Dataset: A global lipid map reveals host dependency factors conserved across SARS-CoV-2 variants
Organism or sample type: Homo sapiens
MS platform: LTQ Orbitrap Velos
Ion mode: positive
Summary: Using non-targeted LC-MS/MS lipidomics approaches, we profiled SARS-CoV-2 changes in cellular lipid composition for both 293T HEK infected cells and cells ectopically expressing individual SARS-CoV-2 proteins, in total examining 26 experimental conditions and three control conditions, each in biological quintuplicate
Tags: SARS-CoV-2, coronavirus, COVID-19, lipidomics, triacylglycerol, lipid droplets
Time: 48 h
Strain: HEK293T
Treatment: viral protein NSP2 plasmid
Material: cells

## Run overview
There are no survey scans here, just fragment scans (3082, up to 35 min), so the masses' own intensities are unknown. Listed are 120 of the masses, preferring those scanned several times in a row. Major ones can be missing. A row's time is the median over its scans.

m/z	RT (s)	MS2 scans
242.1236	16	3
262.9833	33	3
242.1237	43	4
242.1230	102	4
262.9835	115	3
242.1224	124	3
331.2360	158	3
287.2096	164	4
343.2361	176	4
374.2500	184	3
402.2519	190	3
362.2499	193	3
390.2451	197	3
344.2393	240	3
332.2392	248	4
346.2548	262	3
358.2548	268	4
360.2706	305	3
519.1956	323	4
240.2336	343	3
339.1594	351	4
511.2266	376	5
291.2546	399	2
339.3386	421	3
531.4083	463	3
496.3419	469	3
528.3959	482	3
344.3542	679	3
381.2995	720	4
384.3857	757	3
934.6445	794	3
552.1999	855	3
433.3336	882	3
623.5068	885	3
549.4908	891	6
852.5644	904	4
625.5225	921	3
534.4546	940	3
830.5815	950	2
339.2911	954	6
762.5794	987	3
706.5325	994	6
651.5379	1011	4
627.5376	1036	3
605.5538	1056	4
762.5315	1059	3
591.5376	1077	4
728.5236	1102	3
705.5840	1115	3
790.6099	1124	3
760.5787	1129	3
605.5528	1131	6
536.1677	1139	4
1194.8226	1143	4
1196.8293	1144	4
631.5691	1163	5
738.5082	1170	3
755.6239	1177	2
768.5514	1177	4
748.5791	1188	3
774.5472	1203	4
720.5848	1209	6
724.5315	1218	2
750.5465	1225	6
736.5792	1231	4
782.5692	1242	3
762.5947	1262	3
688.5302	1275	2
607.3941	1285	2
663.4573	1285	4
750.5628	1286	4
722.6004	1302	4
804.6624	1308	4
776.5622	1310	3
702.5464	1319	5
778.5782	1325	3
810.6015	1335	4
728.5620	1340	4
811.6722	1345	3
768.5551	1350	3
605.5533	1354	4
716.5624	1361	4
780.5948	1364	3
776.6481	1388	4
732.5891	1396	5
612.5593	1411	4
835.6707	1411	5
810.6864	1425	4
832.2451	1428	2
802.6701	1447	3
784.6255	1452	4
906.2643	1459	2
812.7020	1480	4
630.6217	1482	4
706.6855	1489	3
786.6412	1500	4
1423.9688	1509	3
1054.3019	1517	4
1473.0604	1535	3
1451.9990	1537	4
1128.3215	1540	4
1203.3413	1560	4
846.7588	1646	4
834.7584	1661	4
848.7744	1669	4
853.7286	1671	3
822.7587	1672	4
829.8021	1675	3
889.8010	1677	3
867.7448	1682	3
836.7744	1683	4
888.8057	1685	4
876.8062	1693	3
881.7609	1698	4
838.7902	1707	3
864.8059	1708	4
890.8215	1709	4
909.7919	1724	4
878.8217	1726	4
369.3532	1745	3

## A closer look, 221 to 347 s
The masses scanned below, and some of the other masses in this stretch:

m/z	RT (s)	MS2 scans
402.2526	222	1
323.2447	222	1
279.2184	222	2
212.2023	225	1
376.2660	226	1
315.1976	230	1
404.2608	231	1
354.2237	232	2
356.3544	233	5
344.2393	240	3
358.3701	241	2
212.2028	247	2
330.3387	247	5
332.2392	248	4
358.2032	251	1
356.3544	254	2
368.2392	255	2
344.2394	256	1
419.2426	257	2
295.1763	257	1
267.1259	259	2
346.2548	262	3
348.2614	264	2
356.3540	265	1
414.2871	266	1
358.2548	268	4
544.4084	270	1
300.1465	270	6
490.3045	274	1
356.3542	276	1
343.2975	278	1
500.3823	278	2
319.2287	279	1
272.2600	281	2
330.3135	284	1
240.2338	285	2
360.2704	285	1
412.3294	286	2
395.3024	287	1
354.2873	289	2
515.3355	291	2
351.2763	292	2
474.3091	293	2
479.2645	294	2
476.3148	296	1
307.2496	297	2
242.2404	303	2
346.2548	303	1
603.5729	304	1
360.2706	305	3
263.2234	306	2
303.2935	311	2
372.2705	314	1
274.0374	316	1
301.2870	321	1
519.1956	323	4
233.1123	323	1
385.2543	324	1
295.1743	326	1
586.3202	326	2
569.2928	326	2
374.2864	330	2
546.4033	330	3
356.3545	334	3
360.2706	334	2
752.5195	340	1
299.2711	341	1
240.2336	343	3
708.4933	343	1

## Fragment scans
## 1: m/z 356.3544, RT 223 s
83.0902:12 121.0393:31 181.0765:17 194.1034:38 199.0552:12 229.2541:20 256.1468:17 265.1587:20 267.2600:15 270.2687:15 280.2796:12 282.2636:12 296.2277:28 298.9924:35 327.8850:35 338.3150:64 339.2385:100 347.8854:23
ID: Best ion formula, uncertain: C22H46NO2+. Some main peaks are unassigned, so the spectrum may be mixed.

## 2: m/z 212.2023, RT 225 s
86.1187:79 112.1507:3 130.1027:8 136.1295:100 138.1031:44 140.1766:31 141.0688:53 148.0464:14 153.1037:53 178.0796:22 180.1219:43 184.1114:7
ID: Ion formula C13H26NO+; adduct and structure open. This scan alone may not settle the call. Some main peaks are unassigned, so the spectrum may be mixed.

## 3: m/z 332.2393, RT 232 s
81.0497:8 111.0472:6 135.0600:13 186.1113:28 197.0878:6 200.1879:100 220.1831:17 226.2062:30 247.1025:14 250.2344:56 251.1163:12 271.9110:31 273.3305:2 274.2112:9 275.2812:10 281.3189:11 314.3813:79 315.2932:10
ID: Best ion formula, uncertain: C24H30N+. This scan alone may not settle the call. Some main peaks are unassigned, so the spectrum may be mixed.

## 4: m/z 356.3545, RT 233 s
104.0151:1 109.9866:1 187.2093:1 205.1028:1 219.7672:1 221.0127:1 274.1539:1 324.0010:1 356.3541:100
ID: Best ion formula, uncertain: C22H46NO2+.

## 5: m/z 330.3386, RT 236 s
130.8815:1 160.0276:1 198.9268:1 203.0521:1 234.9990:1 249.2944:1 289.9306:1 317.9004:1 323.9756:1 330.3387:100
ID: Best ion formula, uncertain: C20H44NO2+.

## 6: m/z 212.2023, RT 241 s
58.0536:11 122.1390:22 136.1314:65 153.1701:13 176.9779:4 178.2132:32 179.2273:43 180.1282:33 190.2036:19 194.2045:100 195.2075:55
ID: Best ion formula, uncertain: C13H26NO+. This scan alone may not settle the call. Some main peaks are unassigned, so the spectrum may be mixed.

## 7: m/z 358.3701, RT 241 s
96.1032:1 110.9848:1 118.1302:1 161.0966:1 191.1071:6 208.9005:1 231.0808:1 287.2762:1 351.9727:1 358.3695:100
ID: Best ion formula, uncertain: C22H48NO2+.

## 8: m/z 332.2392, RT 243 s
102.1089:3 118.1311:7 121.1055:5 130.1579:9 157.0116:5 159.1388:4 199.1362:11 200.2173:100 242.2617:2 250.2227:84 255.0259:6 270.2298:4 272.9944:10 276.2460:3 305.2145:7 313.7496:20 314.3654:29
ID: Best ion formula, uncertain: C24H30N+. This scan alone may not settle the call. Some main peaks are unassigned, so the spectrum may be mixed.

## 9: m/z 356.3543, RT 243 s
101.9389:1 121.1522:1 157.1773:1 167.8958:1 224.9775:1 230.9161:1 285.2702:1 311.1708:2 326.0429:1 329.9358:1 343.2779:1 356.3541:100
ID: Best ion formula, uncertain: C22H46NO2+.

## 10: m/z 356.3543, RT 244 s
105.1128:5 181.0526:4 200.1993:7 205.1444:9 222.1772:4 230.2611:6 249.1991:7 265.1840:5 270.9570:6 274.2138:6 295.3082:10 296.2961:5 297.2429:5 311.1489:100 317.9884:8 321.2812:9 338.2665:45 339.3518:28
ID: Best ion formula, uncertain: C22H46NO2+. Some main peaks are unassigned, so the spectrum may be mixed.

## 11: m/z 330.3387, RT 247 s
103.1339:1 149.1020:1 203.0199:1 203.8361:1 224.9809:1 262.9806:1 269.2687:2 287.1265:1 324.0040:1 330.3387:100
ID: Best ion formula, uncertain: C20H44NO2+.

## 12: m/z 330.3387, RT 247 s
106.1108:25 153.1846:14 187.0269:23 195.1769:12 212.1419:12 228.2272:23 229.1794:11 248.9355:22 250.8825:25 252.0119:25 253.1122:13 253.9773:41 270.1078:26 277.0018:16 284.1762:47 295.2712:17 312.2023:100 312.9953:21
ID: Best ion formula, uncertain: C20H44NO2+. Some main peaks are unassigned, so the spectrum may be mixed.

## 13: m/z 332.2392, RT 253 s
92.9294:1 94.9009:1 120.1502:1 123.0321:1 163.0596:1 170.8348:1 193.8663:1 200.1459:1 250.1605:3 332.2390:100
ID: Best ion formula, uncertain: C24H30N+. This scan alone may not settle the call.

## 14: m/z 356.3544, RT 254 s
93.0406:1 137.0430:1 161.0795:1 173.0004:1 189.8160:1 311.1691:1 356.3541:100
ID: Best ion formula, uncertain: C22H46NO2+.

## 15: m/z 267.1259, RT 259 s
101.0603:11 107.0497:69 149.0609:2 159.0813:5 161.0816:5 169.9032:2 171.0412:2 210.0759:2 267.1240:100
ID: Best ion formula, uncertain: C14H19O5+. Confidence 0.67.
Peak formulas, by exact mass: m/z 101.0603 C5H9O2+ (C9H10O3 lost); m/z 107.0497 C7H7O+ (C7H12O4 lost); m/z 159.0813 C11H11O+ (C3H8O4 lost); m/z 161.0816 C7H13O4+ (C7H6O lost); m/z 267.1240 C14H19O5+ precursor

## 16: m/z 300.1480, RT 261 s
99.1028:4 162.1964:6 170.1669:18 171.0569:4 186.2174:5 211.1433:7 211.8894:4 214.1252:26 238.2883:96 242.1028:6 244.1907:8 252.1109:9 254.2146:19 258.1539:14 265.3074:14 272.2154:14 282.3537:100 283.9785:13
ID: Best ion formula, uncertain: C14H23ClN3O2+. This scan alone may not settle the call. Some main peaks are unassigned, so the spectrum may be mixed.

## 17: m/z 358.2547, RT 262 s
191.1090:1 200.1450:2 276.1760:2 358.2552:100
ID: Ion C26H32N+, likely [M+H]+ of C26H31N; structure open. Confidence 0.74.
Peak formulas, by exact mass: m/z 200.1450 C14H18N+ (C12H14 lost); m/z 276.1760 C20H22N+ (C6H10 lost); m/z 358.2552 C26H32N+ precursor

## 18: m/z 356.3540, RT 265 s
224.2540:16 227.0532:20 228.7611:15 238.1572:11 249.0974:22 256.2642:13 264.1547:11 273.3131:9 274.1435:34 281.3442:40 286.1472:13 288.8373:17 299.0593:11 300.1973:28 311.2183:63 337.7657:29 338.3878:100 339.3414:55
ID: Best ion formula, uncertain: C22H46NO2+. Some main peaks are unassigned, so the spectrum may be mixed.

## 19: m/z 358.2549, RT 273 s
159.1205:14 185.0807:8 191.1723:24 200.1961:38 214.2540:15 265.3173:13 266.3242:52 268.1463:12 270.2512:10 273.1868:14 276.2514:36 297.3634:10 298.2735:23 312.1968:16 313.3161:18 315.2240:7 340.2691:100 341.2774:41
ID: Best ion formula, uncertain: C26H32N+. This scan alone may not settle the call. Some main peaks are unassigned, so the spectrum may be mixed.

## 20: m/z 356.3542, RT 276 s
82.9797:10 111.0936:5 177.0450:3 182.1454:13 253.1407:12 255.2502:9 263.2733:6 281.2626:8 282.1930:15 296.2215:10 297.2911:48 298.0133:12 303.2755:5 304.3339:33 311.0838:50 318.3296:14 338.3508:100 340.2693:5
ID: Best ion formula, uncertain: C22H46NO2+. Some main peaks are unassigned, so the spectrum may be mixed.

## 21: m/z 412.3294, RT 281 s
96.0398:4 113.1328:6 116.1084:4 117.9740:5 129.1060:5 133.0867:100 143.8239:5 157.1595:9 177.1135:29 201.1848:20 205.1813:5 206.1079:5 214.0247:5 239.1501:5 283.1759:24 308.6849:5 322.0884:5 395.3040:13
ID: [M+NH4]+ of C20H42O7; best candidate, uncertain: CCCCCCCCOCCOCCOCCOCCOCCOCCO. Confidence 0.53. Class: Organooxygen compounds.
Peak formulas, by exact mass: m/z 113.1328 C8H17+; m/z 133.0867 C6H13O3+; m/z 157.1595 C10H21O+; m/z 177.1135 C8H17O4+; m/z 205.1813 C11H25O3+; m/z 239.1501 C10H23O6+ (C10H23NO lost); m/z 283.1759 C12H27O7+ (C8H19N lost)
Structure candidates for C20H42O7 [M+NH4]+, most likely first: 0.53 CCCCCCCCOCCOCCOCCOCCOCCOCCO; 0.47 none of these

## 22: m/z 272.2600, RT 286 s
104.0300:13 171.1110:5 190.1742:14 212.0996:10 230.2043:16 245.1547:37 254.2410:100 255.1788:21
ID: Ion formula C16H34NO2+; adduct and structure open. Some main peaks are unassigned, so the spectrum may be mixed.

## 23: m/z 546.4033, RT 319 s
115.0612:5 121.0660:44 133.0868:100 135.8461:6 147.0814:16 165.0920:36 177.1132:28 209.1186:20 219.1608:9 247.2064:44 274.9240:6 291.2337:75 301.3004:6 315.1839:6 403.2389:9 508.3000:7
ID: [M+NH4]+ of C29H52O8; a weak lead is CCCCCCCCCc1ccc(OCCOCCOCCOCCOCCOCCOCCO)cc1 or something close to it. Confidence 0.51.
Peak formulas, by exact mass: m/z 121.0660 C8H9O+; m/z 147.0814 C10H11O+; m/z 165.0920 C10H13O2+; m/z 209.1186 C12H17O3+; m/z 219.1608 C11H23O4+; m/z 247.2064 C17H27O+; m/z 291.2337 C19H31O2+
Structure candidates for C29H52O8 [M+NH4]+, most likely first: 0.21 CCCCCCCCCc1ccc(OCCOCCOCCOCCOCCOCCOCCO)cc1; 0.17 CCCCCCC(C)(C)c1ccc(OCCOCCOCCOCCOCCOCCOCCO)cc1; 0.62 none of these

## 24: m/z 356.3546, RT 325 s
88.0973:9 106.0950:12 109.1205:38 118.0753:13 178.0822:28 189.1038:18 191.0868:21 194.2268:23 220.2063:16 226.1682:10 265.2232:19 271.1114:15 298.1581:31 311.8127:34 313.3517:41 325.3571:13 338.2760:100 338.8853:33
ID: Best ion formula, uncertain: C22H46NO2+. Some main peaks are unassigned, so the spectrum may be mixed.

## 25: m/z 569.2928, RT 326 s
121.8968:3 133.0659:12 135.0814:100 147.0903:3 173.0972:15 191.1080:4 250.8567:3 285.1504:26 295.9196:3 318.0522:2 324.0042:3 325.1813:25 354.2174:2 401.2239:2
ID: [M+H]+ of C36H40O6; a weak lead is CC(C)(c1ccc(O)cc1)c1ccc(OCC(O)COc2ccc(C(C)(C)c3ccc(OCC4CO4)cc3)cc2)cc1 or something close to it. Confidence 0.51. Class: Benzene and substituted derivatives.
Peak formulas, by exact mass: m/z 133.0659 C9H9O+; m/z 135.0814 C9H11O+; m/z 173.0972 C12H13O+; m/z 191.1080 C12H15O2+; m/z 285.1504 C18H21O3+; m/z 325.1813 C21H25O3+

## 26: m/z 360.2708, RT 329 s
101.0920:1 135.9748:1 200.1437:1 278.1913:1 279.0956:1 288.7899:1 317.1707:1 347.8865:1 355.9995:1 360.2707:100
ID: Best ion formula, uncertain: C26H34N+.

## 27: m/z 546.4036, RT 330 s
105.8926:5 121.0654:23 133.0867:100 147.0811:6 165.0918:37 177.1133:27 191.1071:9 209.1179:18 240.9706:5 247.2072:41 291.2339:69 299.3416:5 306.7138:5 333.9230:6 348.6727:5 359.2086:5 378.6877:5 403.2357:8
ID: [M+NH4]+ of C29H52O8; a weak lead is CCCCCCCCCc1ccc(OCCOCCOCCOCCOCCOCCOCCO)cc1 or something close to it. Confidence 0.51.
Peak formulas, by exact mass: m/z 121.0654 C8H9O+; m/z 147.0811 C10H11O+; m/z 165.0918 C10H13O2+; m/z 191.1071 C12H15O2+; m/z 209.1179 C12H17O3+; m/z 247.2072 C17H27O+; m/z 291.2339 C19H31O2+; m/z 359.2086 C18H31O7+ (C11H25NO lost); m/z 403.2357 C20H35O8+ (C9H21N lost)
Structure candidates for C29H52O8 [M+NH4]+, most likely first: 0.21 CCCCCCCCCc1ccc(OCCOCCOCCOCCOCCOCCOCCO)cc1; 0.17 CCCCCCC(C)(C)c1ccc(OCCOCCOCCOCCOCCOCCOCCO)cc1; 0.62 none of these

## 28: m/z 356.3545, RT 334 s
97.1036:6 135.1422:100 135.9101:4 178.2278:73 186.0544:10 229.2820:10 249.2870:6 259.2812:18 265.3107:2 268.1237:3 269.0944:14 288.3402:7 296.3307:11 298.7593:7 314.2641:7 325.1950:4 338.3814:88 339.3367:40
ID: Best ion formula, uncertain: C22H46NO2+. Some main peaks are unassigned, so the spectrum may be mixed.

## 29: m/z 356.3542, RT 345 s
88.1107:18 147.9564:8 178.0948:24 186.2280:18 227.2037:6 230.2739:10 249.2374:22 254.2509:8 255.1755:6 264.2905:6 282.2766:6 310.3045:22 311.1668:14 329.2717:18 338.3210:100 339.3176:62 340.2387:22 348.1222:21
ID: Ion formula C22H46NO2+; adduct and structure open. Some main peaks are unassigned, so the spectrum may be mixed.

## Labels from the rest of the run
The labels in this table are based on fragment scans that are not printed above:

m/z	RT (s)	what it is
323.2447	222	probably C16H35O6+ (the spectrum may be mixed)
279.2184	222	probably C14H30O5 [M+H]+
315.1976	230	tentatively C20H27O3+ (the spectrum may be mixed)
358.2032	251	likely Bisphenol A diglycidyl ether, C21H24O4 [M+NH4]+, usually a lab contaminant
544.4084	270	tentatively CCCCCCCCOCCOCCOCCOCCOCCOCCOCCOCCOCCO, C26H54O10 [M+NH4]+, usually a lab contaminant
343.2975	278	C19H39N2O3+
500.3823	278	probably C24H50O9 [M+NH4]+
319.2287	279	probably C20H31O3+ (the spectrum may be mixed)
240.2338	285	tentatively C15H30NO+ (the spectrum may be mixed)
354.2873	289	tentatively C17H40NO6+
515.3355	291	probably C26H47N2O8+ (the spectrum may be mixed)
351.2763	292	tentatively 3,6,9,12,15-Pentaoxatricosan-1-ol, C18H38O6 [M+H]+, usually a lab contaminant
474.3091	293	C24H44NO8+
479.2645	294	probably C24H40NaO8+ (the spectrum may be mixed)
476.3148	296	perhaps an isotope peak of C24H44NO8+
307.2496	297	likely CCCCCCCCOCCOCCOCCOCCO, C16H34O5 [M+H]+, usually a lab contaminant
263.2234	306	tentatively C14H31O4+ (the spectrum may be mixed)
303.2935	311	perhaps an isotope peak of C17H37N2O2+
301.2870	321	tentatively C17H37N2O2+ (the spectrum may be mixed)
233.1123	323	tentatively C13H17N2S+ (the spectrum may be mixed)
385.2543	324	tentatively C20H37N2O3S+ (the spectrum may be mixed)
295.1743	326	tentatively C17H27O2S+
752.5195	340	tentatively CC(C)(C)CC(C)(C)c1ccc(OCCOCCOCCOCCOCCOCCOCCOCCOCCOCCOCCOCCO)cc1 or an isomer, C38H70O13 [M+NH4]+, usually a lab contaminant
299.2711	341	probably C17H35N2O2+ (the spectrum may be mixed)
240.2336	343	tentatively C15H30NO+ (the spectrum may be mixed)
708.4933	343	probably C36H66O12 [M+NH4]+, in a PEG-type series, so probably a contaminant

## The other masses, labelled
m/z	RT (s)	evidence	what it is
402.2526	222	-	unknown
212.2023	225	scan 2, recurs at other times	probably C13H26NO+ (the spectrum may be mixed) (perhaps background, or a peak's tail)
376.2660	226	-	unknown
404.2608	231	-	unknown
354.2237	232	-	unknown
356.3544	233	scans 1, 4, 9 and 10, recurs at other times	tentatively C22H46NO2+ (the spectrum may be mixed) (perhaps background, or a peak's tail)
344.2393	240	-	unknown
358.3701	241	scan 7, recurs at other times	tentatively C22H48NO2+ (perhaps background, or a peak's tail)
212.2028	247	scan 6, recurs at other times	tentatively C13H26NO+ (the spectrum may be mixed) (perhaps background, or a peak's tail)
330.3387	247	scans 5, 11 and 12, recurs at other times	tentatively C20H44NO2+ (perhaps background, or a peak's tail)
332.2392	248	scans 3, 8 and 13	tentatively C24H30N+ (the spectrum may be mixed)
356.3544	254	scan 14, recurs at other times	tentatively C22H46NO2+ (perhaps background, or a peak's tail)
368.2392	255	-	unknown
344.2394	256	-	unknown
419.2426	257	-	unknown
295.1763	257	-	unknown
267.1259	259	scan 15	tentatively C14H19O5+
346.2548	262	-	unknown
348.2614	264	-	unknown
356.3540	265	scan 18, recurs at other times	tentatively C22H46NO2+ (the spectrum may be mixed) (perhaps background, or a peak's tail)
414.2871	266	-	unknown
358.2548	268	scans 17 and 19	probably C26H31N [M+H]+
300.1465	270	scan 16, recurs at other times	tentatively C14H23ClN3O2+ (the spectrum may be mixed) (perhaps background, or a peak's tail)
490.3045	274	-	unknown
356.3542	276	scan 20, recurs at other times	tentatively C22H46NO2+ (the spectrum may be mixed) (perhaps background, or a peak's tail)
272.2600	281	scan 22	probably C16H34NO2+ (the spectrum may be mixed)
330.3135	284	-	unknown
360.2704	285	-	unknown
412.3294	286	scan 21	tentatively CCCCCCCCOCCOCCOCCOCCOCCOCCO, C20H42O7 [M+NH4]+, usually a lab contaminant
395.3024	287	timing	probably [M+H]+ of the molecule that gives 412.3294 (tentatively CCCCCCCCOCCOCCOCCOCCOCCOCCO), usually a lab contaminant
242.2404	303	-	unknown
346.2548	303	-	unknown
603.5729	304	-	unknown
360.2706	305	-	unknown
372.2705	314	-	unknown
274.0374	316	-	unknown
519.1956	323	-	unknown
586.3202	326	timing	probably [M+NH4]+ of the molecule that gives 569.2928 (C36H40O6), usually a lab contaminant
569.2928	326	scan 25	tentatively CC(C)(c1ccc(O)cc1)c1ccc(OCC(O)COc2ccc(C(C)(C)c3ccc(OCC4CO4)cc3)cc2)cc1 or an isomer, C36H40O6 [M+H]+, usually a lab contaminant
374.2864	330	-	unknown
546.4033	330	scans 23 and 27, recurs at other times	tentatively CCCCCCCCCc1ccc(OCCOCCOCCOCCOCCOCCOCCO)cc1 or an isomer, C29H52O8 [M+NH4]+, usually a lab contaminant (perhaps background, or a peak's tail)
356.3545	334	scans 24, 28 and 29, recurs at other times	tentatively C22H46NO2+ (the spectrum may be mixed) (perhaps background, or a peak's tail)
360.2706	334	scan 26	tentatively C26H34N+

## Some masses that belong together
- At 286 s, 2 masses probably come from one molecule, tentatively CCCCCCCCOCCOCCOCCOCCOCCOCCO (C20H42O7), usually a lab contaminant: 412.3294 [M+NH4]+ and 395.3024 [M+H]+.
- At 326 s, 2 masses probably come from one molecule, tentatively CC(C)(c1ccc(O)cc1)c1ccc(OCC(O)COc2ccc(C(C)(C)c3ccc(OCC4CO4)cc3)cc2)cc1 or an isomer (C36H40O6), usually a lab contaminant: 569.2928 [M+H]+ and 586.3202 [M+NH4]+.